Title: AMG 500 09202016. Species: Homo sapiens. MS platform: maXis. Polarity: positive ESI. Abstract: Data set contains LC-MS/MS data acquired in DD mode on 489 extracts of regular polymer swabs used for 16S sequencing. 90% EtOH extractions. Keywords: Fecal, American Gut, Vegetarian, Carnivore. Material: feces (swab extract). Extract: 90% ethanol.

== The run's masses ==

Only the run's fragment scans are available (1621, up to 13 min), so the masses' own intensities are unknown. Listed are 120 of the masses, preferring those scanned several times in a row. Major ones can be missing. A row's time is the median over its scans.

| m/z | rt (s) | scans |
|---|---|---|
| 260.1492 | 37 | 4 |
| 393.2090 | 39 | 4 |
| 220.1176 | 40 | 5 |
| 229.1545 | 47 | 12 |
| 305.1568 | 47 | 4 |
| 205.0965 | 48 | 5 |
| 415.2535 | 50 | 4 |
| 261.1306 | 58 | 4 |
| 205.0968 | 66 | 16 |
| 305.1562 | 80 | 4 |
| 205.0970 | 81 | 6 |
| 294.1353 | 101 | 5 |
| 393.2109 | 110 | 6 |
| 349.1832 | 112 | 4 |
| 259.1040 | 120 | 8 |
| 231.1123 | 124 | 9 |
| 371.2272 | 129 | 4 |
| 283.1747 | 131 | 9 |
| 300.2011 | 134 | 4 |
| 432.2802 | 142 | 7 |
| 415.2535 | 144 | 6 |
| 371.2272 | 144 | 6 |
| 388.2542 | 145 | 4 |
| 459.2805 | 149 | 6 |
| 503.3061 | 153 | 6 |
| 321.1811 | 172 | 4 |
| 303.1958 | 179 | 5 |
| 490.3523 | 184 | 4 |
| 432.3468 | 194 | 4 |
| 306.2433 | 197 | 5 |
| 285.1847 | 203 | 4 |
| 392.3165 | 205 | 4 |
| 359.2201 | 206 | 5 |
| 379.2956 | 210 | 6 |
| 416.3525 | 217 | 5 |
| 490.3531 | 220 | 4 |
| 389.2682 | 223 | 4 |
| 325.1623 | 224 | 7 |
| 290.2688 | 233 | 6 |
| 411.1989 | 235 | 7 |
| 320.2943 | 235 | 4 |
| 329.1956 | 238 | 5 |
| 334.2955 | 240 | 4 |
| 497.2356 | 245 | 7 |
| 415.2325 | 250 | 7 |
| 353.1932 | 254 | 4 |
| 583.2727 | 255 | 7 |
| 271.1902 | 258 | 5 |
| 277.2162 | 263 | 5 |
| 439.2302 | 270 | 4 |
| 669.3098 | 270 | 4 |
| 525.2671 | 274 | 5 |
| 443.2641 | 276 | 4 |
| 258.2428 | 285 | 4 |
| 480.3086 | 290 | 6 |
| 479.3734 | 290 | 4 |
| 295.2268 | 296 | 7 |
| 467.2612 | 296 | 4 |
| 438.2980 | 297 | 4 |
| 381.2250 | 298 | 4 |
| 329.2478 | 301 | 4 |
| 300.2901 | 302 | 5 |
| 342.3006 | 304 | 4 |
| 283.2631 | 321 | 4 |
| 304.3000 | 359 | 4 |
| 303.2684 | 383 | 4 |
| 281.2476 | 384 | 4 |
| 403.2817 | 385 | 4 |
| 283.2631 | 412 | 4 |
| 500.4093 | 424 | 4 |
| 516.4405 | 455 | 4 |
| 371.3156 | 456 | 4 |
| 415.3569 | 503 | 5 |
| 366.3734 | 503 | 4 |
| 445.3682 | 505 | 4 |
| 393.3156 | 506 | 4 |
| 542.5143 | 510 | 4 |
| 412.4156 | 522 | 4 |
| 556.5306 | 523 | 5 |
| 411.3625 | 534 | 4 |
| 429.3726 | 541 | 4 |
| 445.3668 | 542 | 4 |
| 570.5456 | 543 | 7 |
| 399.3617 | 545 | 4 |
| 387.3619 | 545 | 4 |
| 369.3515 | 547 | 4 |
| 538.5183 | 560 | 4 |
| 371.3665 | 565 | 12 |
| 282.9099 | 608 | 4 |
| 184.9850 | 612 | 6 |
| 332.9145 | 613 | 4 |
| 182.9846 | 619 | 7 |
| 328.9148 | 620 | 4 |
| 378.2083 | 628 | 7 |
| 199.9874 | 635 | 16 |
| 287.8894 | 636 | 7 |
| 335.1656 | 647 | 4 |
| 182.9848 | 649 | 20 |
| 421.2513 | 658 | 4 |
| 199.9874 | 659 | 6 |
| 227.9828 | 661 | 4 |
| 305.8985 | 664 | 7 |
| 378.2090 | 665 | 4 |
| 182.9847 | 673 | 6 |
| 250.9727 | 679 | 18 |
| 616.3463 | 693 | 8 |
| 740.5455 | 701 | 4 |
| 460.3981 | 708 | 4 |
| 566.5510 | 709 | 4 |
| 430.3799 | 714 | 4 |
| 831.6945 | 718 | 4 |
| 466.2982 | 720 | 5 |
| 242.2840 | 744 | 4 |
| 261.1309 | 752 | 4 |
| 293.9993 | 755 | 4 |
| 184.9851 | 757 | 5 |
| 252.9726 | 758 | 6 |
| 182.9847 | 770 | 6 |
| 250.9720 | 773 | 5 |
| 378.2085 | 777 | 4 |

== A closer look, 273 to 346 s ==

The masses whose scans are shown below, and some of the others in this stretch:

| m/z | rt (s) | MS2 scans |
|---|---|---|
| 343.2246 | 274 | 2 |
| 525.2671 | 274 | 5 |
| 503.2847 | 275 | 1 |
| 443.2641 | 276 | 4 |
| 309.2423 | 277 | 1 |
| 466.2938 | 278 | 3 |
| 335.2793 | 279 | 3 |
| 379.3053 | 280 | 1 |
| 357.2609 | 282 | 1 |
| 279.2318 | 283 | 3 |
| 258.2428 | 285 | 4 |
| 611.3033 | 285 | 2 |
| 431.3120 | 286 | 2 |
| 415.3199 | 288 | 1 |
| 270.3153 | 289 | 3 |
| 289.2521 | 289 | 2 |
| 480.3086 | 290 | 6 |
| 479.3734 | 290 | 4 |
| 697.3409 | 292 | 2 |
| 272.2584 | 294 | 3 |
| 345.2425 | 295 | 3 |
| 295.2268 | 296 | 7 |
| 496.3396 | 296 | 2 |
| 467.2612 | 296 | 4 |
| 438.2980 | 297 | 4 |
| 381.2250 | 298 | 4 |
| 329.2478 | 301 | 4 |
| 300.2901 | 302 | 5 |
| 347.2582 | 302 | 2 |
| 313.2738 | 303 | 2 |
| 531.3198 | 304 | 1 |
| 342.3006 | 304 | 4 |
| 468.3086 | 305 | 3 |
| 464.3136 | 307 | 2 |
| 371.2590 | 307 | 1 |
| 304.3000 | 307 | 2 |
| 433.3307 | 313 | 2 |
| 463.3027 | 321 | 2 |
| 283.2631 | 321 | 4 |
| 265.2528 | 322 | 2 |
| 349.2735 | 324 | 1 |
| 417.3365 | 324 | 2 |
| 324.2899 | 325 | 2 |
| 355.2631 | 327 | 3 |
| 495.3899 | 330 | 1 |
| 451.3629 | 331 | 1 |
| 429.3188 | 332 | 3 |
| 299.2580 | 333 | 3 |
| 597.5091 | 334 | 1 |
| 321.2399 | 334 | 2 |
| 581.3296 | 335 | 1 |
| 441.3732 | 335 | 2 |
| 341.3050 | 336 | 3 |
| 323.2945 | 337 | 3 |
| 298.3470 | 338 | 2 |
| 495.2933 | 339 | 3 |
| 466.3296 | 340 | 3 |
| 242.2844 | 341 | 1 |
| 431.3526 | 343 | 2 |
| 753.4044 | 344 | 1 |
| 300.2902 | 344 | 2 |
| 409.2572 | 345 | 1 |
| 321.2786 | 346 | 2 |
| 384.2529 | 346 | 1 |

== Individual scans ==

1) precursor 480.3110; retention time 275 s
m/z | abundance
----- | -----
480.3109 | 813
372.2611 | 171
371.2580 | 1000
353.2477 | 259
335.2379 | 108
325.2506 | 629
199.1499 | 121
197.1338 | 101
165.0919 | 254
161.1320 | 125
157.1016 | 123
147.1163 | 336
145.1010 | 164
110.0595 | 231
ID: Fragments with one fitting formula: 161.1320 C12H17+, 147.1163 C11H15+, 145.1010 C11H13+, 110.0595 C6H8NO+.

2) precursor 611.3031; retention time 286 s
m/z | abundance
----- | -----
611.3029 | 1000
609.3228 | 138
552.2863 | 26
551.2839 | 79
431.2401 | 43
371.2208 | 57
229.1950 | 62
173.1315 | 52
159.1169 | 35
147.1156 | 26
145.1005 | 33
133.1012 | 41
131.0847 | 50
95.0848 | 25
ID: Tentative composition C29H48NaO12+. This scan alone may not settle the call.
Fragment ions: 611.3029 C29H48NaO12+ precursor | 551.2839 C29H43O10+ | 173.1315 C13H17+ | 147.1156 C11H15+ | 145.1005 C11H13+ | 133.1012 C10H13+ | 131.0847 C10H11+ | 95.0848 C7H11+

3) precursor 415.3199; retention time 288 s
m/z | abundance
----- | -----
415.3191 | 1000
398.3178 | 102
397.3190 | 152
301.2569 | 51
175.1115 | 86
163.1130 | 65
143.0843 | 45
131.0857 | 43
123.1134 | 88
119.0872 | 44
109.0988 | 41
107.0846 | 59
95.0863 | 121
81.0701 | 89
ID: Tentative composition C27H43O3+.

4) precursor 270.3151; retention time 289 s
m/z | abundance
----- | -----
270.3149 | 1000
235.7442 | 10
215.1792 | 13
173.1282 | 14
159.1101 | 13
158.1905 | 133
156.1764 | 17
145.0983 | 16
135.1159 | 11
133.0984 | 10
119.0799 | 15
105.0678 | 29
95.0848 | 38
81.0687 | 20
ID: Tentative composition C18H40N+.

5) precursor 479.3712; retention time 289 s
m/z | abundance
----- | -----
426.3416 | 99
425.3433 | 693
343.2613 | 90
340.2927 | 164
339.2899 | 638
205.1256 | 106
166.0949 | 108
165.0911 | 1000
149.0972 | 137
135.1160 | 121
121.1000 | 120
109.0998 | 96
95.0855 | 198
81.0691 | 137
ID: Tentative composition C29H51O5+. This scan alone may not settle the call.

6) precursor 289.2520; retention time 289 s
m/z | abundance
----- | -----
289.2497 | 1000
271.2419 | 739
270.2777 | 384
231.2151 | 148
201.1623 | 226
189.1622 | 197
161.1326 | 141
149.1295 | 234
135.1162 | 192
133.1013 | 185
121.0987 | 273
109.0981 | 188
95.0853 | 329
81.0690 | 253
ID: Ion formula C20H33O+; adduct and structure open.

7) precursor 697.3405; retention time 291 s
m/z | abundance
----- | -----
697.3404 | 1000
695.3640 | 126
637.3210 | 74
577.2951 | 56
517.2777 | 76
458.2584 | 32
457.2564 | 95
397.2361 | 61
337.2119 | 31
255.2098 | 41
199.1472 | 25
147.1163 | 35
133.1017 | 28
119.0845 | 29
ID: Fragments with one fitting formula: 147.1163 C11H15+, 119.0845 C9H11+.

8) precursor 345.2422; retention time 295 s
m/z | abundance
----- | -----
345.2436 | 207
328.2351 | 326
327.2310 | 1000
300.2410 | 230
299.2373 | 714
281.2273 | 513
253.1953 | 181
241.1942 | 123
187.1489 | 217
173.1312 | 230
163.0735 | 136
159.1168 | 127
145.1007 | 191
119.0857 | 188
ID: Mass differences fit H2O to 327.2310. Fragments with one fitting formula: 173.1312 C13H17+, 145.1007 C11H13+.

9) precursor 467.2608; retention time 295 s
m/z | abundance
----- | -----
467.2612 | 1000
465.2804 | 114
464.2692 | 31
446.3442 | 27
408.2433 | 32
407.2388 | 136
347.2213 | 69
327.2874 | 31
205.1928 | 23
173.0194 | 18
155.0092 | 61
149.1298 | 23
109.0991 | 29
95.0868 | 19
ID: Ion formula C23H40NaO8+; adduct and structure open. This scan alone may not settle the call.

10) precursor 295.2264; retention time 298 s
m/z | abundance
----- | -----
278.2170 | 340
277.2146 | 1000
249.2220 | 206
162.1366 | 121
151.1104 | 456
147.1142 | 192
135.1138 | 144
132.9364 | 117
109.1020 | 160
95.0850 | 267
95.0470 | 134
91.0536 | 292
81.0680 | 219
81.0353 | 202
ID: Ion formula C18H31O3+; adduct and structure open.

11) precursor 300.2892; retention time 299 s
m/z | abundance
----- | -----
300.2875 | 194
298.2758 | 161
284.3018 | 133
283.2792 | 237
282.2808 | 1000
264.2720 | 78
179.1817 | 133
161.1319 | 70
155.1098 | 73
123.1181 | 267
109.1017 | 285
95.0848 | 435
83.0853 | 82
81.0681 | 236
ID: Ion formula C18H38NO2+; adduct and structure open.

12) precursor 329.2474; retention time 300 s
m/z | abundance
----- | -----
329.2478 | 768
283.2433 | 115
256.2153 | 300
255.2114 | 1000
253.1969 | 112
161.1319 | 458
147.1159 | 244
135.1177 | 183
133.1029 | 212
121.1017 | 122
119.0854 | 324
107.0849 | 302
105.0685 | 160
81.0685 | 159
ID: Fragments with one fitting formula: 161.1319 C12H17+, 147.1159 C11H15+, 119.0854 C9H11+, 107.0849 C8H11+, 105.0685 C8H9+.

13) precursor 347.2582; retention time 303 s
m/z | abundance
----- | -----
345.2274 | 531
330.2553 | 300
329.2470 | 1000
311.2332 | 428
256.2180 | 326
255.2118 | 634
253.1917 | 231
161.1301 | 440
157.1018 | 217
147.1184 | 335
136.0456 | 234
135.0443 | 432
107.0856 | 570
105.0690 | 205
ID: Mass differences fit H2O to 329.2470. Fragments with one fitting formula: 107.0856 C8H11+, 105.0690 C8H9+.

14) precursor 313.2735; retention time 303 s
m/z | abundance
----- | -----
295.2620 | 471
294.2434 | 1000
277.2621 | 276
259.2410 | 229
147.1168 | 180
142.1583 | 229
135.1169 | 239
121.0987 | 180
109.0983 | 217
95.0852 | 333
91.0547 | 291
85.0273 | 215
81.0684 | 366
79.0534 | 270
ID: Ion formula C19H37O3+; adduct and structure open.

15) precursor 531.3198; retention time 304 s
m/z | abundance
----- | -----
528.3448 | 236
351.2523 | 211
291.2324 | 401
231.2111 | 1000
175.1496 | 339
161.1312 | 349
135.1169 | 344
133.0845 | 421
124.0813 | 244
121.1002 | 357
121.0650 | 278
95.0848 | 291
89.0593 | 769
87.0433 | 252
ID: Fragments with one fitting formula: 161.1312 C12H17+, 121.1002 C9H13+, 95.0848 C7H11+, 89.0593 C4H9O2+, 87.0433 C4H7O2+. Commonly read as 89.0593 (polyethylene glycol unit), though other structures fit.

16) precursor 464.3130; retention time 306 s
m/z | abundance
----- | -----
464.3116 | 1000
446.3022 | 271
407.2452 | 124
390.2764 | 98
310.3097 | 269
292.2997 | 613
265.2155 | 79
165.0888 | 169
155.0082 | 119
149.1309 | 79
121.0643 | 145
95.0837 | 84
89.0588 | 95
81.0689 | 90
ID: Ion formula C23H47NO6P+; adduct and structure open.

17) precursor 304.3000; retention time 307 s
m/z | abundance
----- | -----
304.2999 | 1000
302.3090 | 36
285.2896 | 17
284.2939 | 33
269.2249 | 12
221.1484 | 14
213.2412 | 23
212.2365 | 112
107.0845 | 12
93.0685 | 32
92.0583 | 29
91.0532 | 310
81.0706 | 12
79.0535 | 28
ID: Ranked ion formulas (unconfirmed): C21H38N+ 0.73. If C21H38N+: fragments: 212.2365 C14H30N+, 93.0685 C7H9+, 91.0532 C7H7+, 79.0535 C6H7+.

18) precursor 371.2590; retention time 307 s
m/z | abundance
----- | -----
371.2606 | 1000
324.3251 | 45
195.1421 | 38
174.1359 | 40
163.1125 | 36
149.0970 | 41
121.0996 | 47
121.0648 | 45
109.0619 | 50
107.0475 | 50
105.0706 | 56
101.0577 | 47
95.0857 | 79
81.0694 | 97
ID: Fragments with one fitting formula: 81.0694 C6H9+.

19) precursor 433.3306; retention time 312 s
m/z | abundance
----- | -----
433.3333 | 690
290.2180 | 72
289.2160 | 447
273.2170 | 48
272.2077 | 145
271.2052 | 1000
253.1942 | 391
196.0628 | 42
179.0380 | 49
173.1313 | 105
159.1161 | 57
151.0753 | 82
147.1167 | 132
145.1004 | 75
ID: Fragments with one fitting formula: 173.1313 C13H17+, 159.1161 C12H15+, 145.1004 C11H13+.

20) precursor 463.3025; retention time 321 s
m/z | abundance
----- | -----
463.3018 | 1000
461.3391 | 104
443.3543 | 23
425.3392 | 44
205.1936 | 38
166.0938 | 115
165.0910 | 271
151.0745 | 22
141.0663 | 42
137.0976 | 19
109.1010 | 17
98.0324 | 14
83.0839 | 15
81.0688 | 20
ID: Fragments with one fitting formula: 109.1010 C8H13+, 81.0688 C6H9+.

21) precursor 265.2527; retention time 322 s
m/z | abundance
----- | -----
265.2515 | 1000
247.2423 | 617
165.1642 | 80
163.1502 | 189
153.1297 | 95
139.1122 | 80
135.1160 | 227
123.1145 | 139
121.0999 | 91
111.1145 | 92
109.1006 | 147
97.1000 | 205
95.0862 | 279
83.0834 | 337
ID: Ion formula C18H33O+; adduct and structure open. This scan alone may not settle the call.

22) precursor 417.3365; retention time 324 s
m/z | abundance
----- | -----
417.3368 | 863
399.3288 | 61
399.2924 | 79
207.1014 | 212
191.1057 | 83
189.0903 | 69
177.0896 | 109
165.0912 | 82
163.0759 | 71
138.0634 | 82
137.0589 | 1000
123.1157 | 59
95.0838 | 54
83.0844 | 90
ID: Ranked ion formulas (unconfirmed): C27H45O3+ 0.90. If C27H45O3+: fragments: 191.1057 C12H15O2+, 189.0903 C12H13O2+, 177.0896 C11H13O2+, 137.0589 C8H9O2+, 123.1157 C9H15+, 83.0844 C6H11+.

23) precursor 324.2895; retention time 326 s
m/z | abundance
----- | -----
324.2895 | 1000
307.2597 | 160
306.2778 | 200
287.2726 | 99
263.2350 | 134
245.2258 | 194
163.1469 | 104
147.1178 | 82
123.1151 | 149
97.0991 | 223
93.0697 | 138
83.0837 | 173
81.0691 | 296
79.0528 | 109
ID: A weak lead: NAE 18:2, C20H37NO2, [M+H]+.

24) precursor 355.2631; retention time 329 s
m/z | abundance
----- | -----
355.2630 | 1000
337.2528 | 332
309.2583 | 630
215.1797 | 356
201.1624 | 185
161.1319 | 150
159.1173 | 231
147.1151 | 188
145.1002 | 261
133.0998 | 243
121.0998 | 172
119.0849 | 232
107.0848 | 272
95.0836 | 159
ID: Ion formula C24H35O2+; adduct and structure open. This scan alone may not settle the call.

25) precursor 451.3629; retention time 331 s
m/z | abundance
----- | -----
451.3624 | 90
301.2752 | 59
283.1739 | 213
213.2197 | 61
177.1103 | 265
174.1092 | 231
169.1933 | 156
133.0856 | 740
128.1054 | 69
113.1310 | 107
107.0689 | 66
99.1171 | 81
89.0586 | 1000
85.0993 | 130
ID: [M+H]+ of C24H50O7; a weak lead is Hexaethylene glycol monododecyl ether, CCCCCCCCCCCCOCCOCCOCCOCCOCCOCCO or something close to it. Class: Organooxygen compounds.
Fragment ions: 451.3624 C24H51O7+ precursor | 283.1739 C12H27O7+ | 213.2197 C14H29O+ | 169.1933 C12H25+ | 113.1310 C8H17+ | 107.0689 C4H11O3+ | 99.1171 C7H15+

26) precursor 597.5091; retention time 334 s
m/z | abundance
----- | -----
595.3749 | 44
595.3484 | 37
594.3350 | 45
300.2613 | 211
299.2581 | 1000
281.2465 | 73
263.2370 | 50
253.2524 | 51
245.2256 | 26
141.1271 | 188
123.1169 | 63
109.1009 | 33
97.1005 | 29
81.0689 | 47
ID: Tentative composition C36H69O6+. Another ion of the same compound would help confirm this.

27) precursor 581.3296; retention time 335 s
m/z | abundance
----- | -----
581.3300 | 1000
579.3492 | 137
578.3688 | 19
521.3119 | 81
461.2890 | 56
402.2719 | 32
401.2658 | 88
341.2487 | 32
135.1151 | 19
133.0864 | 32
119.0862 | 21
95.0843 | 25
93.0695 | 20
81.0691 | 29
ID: Mass differences fit C6H12O6 to 401.2658. Fragments with one fitting formula: 95.0843 C7H11+, 93.0695 C7H9+, 81.0691 C6H9+.

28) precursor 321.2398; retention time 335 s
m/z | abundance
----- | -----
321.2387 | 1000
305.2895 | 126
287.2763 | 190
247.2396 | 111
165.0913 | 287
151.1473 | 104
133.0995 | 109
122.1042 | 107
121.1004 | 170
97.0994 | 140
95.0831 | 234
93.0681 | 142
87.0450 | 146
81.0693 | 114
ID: Ion formula C18H34NaO3+; adduct and structure open. Another ion of the same compound would help confirm this.

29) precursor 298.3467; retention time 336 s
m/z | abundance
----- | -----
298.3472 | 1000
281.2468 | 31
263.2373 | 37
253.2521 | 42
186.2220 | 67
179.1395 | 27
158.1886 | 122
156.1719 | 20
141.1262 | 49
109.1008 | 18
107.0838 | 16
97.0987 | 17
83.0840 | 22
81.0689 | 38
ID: Fragments with one fitting formula: 81.0689 C6H9+.

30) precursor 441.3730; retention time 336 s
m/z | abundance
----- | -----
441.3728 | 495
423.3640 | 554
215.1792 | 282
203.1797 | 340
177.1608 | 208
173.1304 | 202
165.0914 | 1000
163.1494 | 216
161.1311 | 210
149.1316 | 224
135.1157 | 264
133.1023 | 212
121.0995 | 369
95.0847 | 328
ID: Ion formula C30H49O2+; adduct and structure open. This scan alone may not settle the call.

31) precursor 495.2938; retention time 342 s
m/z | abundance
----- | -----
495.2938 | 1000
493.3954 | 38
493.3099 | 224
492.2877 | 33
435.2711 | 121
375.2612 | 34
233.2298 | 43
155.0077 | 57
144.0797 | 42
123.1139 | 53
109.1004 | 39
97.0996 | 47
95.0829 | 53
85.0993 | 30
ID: Mass differences fit C2H4O2 to 435.2711. Fragments with one fitting formula: 144.0797 C10H10N+, 109.1004 C8H13+.

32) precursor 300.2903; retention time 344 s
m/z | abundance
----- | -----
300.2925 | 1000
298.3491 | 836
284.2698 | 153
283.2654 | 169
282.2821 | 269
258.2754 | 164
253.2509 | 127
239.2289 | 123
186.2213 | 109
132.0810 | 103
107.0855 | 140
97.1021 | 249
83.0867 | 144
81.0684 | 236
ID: Unknown.

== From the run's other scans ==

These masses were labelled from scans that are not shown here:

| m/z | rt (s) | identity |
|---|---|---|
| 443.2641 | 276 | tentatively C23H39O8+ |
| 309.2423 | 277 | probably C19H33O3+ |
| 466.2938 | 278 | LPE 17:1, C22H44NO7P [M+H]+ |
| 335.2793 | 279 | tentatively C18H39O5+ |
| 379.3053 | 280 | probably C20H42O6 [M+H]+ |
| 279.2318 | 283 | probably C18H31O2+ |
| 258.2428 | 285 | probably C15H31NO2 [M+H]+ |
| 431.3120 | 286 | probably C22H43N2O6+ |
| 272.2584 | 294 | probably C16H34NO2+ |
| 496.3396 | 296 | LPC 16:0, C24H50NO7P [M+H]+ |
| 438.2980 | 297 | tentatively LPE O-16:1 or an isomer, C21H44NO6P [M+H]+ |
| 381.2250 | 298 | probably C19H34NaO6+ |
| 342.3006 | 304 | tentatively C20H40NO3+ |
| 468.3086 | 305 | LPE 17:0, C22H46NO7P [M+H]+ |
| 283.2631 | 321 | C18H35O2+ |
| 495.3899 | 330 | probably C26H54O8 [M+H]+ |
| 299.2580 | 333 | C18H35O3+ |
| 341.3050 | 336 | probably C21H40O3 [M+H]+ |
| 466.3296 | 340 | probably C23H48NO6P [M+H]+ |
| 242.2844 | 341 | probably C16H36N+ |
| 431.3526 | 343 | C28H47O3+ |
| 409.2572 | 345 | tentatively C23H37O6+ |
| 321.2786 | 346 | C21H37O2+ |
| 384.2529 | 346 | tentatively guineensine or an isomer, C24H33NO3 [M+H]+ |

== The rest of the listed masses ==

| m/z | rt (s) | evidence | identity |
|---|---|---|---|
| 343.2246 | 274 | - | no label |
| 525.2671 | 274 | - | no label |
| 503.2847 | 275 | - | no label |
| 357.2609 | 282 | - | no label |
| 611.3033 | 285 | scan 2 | tentatively C29H48NaO12+ |
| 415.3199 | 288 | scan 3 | tentatively C27H43O3+ |
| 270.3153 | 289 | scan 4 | tentatively C18H40N+ |
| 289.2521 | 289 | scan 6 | probably C20H33O+ |
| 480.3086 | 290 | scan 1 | no label |
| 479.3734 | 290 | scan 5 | tentatively C29H51O5+ |
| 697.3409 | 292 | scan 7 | no label |
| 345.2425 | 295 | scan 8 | no label |
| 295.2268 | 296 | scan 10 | probably C18H31O3+ |
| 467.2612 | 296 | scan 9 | probably C23H40NaO8+ |
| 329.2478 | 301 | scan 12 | no label |
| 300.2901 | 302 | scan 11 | probably C18H38NO2+ |
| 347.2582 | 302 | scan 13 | no label |
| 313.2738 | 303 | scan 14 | probably C19H37O3+ |
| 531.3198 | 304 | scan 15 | no label |
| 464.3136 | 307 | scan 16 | probably C23H47NO6P+ |
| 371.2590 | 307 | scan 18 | no label |
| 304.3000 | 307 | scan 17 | no label |
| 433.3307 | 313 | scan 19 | no label |
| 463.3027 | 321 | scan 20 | no label |
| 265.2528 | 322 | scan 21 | probably C18H33O+ |
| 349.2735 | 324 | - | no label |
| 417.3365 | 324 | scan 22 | no label |
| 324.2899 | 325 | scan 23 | tentatively NAE 18:2, C20H37NO2 [M+H]+ |
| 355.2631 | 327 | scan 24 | probably C24H35O2+ |
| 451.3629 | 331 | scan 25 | tentatively Hexaethylene glycol monododecyl ether or an isomer, C24H50O7 [M+H]+, usually a lab contaminant |
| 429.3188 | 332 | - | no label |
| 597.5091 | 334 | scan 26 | tentatively C36H69O6+ |
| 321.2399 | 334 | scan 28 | probably C18H34NaO3+ |
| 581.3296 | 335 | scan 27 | no label |
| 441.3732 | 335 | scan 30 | probably C30H49O2+ |
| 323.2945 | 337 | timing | probably [M+H-H2O]+ of the molecule that gives 341.3050 (C21H40O3) |
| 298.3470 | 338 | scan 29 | no label |
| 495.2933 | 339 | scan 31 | no label |
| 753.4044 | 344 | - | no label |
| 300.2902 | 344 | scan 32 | no label |

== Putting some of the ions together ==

- At 336 s, 2 masses probably come from one molecule, C21H40O3: 341.3050 [M+H]+ and 323.2945 [M+H-H2O]+.